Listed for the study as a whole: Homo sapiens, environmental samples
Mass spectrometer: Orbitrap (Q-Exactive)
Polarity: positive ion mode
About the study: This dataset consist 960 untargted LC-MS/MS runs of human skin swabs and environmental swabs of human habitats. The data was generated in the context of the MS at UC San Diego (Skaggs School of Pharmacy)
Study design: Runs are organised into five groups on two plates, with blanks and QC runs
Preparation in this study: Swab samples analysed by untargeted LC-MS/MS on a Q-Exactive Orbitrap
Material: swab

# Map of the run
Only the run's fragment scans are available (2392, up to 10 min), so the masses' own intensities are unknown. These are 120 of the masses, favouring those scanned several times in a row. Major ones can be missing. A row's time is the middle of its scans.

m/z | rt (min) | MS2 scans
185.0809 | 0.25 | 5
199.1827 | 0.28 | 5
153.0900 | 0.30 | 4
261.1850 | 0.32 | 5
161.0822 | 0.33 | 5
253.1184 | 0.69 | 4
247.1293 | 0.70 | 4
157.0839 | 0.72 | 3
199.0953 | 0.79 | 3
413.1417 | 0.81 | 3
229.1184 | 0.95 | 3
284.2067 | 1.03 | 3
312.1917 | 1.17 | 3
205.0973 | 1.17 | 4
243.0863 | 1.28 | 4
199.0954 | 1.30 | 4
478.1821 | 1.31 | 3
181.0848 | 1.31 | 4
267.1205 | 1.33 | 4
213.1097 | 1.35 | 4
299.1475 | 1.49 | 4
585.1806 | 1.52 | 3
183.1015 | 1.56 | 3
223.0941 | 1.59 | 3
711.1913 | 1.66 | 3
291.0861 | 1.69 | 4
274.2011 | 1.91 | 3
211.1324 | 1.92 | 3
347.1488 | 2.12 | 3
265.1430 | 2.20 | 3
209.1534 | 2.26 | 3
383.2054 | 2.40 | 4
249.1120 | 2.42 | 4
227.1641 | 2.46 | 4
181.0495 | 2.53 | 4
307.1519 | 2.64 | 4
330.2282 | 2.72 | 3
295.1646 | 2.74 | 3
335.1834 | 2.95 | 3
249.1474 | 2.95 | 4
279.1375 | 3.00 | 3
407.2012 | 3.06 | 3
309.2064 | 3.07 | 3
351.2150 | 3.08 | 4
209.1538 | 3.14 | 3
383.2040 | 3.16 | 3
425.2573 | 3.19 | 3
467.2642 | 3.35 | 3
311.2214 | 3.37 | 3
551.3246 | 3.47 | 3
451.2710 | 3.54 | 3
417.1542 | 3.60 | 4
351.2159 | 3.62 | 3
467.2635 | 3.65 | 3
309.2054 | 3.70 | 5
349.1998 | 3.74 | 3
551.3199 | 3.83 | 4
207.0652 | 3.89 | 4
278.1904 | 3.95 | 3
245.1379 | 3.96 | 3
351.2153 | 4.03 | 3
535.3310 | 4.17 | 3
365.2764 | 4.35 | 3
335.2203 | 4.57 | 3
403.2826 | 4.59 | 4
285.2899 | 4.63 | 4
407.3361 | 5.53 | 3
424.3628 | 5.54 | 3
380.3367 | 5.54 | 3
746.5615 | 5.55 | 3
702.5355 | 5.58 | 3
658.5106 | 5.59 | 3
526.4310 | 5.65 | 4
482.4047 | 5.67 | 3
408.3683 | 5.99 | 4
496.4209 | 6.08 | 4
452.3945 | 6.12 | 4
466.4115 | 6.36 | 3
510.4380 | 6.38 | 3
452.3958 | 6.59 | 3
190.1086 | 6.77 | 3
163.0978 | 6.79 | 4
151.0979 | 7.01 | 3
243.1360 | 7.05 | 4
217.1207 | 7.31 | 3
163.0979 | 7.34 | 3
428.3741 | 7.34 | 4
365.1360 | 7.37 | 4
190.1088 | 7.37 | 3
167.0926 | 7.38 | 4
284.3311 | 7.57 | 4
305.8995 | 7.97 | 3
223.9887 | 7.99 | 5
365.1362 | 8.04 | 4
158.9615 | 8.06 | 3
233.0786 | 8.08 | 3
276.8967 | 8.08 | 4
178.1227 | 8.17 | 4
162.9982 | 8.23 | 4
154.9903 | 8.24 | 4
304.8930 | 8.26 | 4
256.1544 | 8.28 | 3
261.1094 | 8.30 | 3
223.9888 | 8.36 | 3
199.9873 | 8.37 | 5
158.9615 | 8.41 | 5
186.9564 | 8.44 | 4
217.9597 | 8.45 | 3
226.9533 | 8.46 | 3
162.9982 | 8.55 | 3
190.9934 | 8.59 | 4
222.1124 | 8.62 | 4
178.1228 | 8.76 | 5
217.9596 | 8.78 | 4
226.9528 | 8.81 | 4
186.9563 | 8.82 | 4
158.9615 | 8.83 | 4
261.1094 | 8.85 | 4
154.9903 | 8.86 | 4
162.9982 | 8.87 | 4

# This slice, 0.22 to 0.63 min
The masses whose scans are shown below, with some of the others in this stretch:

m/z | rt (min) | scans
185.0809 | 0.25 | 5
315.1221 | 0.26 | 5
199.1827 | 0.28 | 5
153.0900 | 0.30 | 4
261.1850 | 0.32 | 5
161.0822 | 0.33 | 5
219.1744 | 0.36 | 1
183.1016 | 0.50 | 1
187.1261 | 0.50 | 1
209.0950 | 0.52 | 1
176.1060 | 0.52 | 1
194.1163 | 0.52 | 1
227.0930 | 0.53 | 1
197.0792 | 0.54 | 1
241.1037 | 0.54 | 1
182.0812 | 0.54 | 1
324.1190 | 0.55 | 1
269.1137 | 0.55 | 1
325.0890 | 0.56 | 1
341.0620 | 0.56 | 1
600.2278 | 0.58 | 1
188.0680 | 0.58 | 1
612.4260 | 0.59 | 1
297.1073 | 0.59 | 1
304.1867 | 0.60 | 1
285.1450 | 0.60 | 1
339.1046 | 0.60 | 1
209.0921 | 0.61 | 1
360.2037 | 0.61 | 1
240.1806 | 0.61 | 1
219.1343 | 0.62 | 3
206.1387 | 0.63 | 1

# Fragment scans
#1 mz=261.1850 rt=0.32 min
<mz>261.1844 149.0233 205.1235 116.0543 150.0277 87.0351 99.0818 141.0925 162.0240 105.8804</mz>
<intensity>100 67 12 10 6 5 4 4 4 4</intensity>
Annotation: Tentative composition C17H25O2+. This scan alone may not settle the call.

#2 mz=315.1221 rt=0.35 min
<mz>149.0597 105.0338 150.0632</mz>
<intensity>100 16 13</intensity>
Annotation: Assigned ions: 149.0597 C9H9O2+, 105.0338 C7H5O+. [M+H]+ of C18H18O5; probably Diethylene glycol dibenzoate, O=C(OCCOCCOC(=O)c1ccccc1)c1ccccc1 or a near isomer.
Ranked candidates for C18H18O5 [M+H]+: Diethylene glycol dibenzoate, O=C(OCCOCCOC(=O)c1ccccc1)c1ccccc1, p=42%; something else, p=58%

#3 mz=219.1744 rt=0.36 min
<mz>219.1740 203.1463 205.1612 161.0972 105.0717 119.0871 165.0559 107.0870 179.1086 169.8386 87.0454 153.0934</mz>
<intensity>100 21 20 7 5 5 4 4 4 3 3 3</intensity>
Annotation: Composition C15H23O+; not identified further. This scan alone may not settle the call.

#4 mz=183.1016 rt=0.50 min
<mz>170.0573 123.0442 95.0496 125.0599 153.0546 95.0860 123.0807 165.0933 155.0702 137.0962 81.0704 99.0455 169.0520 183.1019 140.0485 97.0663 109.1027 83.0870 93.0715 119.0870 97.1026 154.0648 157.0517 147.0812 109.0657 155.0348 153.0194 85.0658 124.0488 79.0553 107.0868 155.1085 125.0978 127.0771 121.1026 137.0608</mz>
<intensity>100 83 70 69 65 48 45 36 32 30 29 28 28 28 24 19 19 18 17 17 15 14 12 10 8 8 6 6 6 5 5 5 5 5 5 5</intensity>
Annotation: Assigned ions: 123.0442 C7H7O2+, 95.0496 C6H7O+. Ion C10H15O3+, likely [M+H]+ of C10H14O3; structure open.

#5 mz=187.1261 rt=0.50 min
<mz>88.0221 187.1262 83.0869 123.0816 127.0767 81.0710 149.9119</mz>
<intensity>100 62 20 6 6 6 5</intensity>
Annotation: Tentatively 3-cyclohexyl-1,1-dimethylthiourea, CN(C)C(=S)NC1CCCCC1 (C9H18N2S, [M+H]+).
Ranked candidates for C9H18N2S [M+H]+: 3-cyclohexyl-1,1-dimethylthiourea, CN(C)C(=S)NC1CCCCC1, p=65%; something else, p=35%

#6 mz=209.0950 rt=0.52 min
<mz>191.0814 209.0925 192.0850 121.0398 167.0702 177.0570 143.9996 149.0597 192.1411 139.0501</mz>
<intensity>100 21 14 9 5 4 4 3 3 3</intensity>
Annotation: Probably not a sample metabolite as such: calcium adduct ion, CaC7H18N2ONa+.

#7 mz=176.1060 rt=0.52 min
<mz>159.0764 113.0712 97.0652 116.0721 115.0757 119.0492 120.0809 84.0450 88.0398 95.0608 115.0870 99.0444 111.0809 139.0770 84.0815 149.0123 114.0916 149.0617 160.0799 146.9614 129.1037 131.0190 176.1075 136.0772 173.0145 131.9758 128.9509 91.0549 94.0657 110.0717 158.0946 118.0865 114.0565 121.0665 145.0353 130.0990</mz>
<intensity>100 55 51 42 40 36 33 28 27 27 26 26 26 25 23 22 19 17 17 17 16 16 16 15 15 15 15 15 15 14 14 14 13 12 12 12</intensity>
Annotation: Tentative composition C11H14NO+. This scan alone may not settle the call.

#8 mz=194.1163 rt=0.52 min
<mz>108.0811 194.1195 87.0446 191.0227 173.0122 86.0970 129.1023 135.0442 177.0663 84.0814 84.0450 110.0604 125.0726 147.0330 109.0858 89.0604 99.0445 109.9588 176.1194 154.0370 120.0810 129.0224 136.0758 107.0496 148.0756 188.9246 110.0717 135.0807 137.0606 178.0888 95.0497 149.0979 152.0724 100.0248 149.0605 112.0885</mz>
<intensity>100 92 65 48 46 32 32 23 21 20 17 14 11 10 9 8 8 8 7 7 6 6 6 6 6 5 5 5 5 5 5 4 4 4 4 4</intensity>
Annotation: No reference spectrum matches. No formula scored well. By mass alone: 108.0811 C7H10N+, 87.0446 C4H7O2+, 86.0970 C5H12N+, 84.0814 C5H10N+, 84.0450 C4H6NO+. Possible markers: 86.0970 (leucine or isoleucine immonium), 84.0814 (lysine or pipecolate immonium), 84.0450 (glutamate or glutamine fragment).

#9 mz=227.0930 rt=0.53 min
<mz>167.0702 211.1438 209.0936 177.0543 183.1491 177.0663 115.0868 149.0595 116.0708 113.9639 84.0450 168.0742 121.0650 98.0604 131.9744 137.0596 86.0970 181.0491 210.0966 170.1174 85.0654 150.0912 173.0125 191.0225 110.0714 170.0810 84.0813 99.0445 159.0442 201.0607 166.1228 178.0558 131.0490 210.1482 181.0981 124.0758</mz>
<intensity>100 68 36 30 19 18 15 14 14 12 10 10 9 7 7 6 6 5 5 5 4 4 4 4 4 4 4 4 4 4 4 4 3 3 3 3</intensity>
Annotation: Fragment formulas: 177.0543 C10H9O3+, 167.0702 C9H11O3+. Ion C11H15O5+, likely [M+H]+ of C11H14O5; structure open. Some main peaks are unassigned, so the spectrum may be mixed.

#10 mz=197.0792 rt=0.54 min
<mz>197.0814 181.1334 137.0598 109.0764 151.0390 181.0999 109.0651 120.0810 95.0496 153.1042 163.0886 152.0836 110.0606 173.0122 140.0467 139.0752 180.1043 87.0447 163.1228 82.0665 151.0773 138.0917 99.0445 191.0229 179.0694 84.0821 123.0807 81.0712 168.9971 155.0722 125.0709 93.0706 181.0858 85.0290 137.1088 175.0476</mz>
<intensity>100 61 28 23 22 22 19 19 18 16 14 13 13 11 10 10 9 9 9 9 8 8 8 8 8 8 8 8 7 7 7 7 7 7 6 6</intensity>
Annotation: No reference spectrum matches. No formula scored well. Precursor loses H2O to 179.0694. By mass alone: 123.0807 C8H11O+, 120.0810 C8H10N+, 109.0651 C7H9O+, 99.0445 C5H7O2+, 87.0447 C4H7O2+. Possible markers: 120.0810 (phenylalanine immonium).

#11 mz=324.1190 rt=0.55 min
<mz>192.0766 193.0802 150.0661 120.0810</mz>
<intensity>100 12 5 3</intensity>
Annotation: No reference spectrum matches. Tentative formulas, best first: C14H18N3O6+, score 0.81. If right, neutral C14H17N3O6, [M+H]+. Under C14H18N3O6+: fragment formulas: 192.0766 C9H10N3O2+, 150.0661 C7H8N3O+. Precursor loses C5H8O4 to 192.0766.

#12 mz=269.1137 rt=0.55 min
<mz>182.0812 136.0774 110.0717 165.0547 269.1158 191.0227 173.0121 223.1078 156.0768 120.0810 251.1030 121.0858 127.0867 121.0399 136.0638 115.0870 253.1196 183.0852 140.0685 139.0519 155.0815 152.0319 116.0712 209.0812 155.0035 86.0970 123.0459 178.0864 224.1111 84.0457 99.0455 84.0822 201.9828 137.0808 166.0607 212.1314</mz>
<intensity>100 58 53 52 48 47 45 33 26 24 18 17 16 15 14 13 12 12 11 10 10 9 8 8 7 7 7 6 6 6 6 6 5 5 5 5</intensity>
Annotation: Fragment formulas: 182.0812 C9H12NO3+, 165.0547 C9H9O3+. [M+H]+ of C12H16N2O5; probably Ser-Tyr, NC(CO)C(=O)NC(Cc1ccc(O)cc1)C(=O)O or a near isomer. Likely class: Carboxylic acids and derivatives.
Ranked candidates for C12H16N2O5 [M+H]+: Ser-Tyr, NC(CO)C(=O)NC(Cc1ccc(O)cc1)C(=O)O, p=41%; something else, p=59%

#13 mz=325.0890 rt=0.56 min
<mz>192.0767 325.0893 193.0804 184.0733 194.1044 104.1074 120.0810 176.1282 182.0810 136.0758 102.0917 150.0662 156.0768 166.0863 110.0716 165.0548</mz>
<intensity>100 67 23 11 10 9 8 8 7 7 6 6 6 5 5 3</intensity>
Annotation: Tentative composition C13H18NaO8+. This scan alone may not settle the call.

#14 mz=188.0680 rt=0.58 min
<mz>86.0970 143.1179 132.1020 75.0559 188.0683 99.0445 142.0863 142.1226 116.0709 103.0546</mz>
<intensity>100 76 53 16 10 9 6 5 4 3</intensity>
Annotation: Composition C9H11NNaO2+; not identified further. This ion alone may not settle the call. Some main peaks are unassigned, so the spectrum may be mixed.

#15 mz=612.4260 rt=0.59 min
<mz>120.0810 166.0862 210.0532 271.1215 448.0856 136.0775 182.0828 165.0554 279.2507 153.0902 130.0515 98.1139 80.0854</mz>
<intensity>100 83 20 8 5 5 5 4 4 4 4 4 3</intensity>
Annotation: Assigned ions: 166.0862 C9H12NO2+, 120.0810 C8H10N+. Tentative composition C37H58NO6+. Likely class: Steroids and steroid derivatives.

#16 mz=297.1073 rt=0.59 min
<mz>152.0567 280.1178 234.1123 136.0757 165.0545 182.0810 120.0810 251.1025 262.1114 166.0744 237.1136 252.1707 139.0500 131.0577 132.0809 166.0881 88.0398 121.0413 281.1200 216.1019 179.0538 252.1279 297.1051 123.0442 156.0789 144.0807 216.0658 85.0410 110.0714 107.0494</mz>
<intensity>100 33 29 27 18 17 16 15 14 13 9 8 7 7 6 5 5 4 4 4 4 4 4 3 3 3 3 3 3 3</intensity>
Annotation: Tentative composition C13H17N2O6+. This scan alone may not settle the call.

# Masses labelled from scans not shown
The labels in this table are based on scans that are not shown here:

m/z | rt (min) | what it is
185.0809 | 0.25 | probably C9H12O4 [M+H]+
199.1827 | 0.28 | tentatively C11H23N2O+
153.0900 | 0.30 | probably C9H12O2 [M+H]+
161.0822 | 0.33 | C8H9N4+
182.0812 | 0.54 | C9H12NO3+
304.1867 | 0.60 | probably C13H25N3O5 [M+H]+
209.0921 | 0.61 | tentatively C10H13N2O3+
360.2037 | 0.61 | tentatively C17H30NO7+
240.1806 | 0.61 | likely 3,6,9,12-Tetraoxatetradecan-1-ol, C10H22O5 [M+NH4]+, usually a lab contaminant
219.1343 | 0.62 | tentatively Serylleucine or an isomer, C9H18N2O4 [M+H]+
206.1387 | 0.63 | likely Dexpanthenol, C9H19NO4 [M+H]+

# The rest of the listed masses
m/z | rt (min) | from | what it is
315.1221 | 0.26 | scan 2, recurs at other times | likely Diethylene glycol dibenzoate or an isomer, C18H18O5 [M+H]+, usually a lab contaminant (perhaps background, or a peak's tail)
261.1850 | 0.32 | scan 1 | tentatively C17H25O2+
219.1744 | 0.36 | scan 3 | probably C15H23O+
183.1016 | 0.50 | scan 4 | probably C10H14O3 [M+H]+
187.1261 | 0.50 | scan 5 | tentatively 3-cyclohexyl-1,1-dimethylthiourea, C9H18N2S [M+H]+
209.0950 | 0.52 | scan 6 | probably a calcium adduct ion
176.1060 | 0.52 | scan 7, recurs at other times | tentatively C11H14NO+ (perhaps background, or a peak's tail)
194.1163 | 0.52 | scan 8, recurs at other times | unlabelled (perhaps background, or a peak's tail)
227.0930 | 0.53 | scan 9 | probably C11H14O5 [M+H]+ (the spectrum may be mixed)
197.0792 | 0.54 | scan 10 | unlabelled
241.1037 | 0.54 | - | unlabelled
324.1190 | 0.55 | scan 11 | unlabelled
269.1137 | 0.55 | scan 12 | likely Ser-Tyr or an isomer, C12H16N2O5 [M+H]+
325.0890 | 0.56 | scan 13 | tentatively C13H18NaO8+
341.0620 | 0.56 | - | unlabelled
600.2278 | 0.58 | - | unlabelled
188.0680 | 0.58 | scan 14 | probably C9H11NNaO2+ (the spectrum may be mixed)
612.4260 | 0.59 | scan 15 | tentatively C37H58NO6+
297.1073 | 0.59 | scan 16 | tentatively C13H17N2O6+
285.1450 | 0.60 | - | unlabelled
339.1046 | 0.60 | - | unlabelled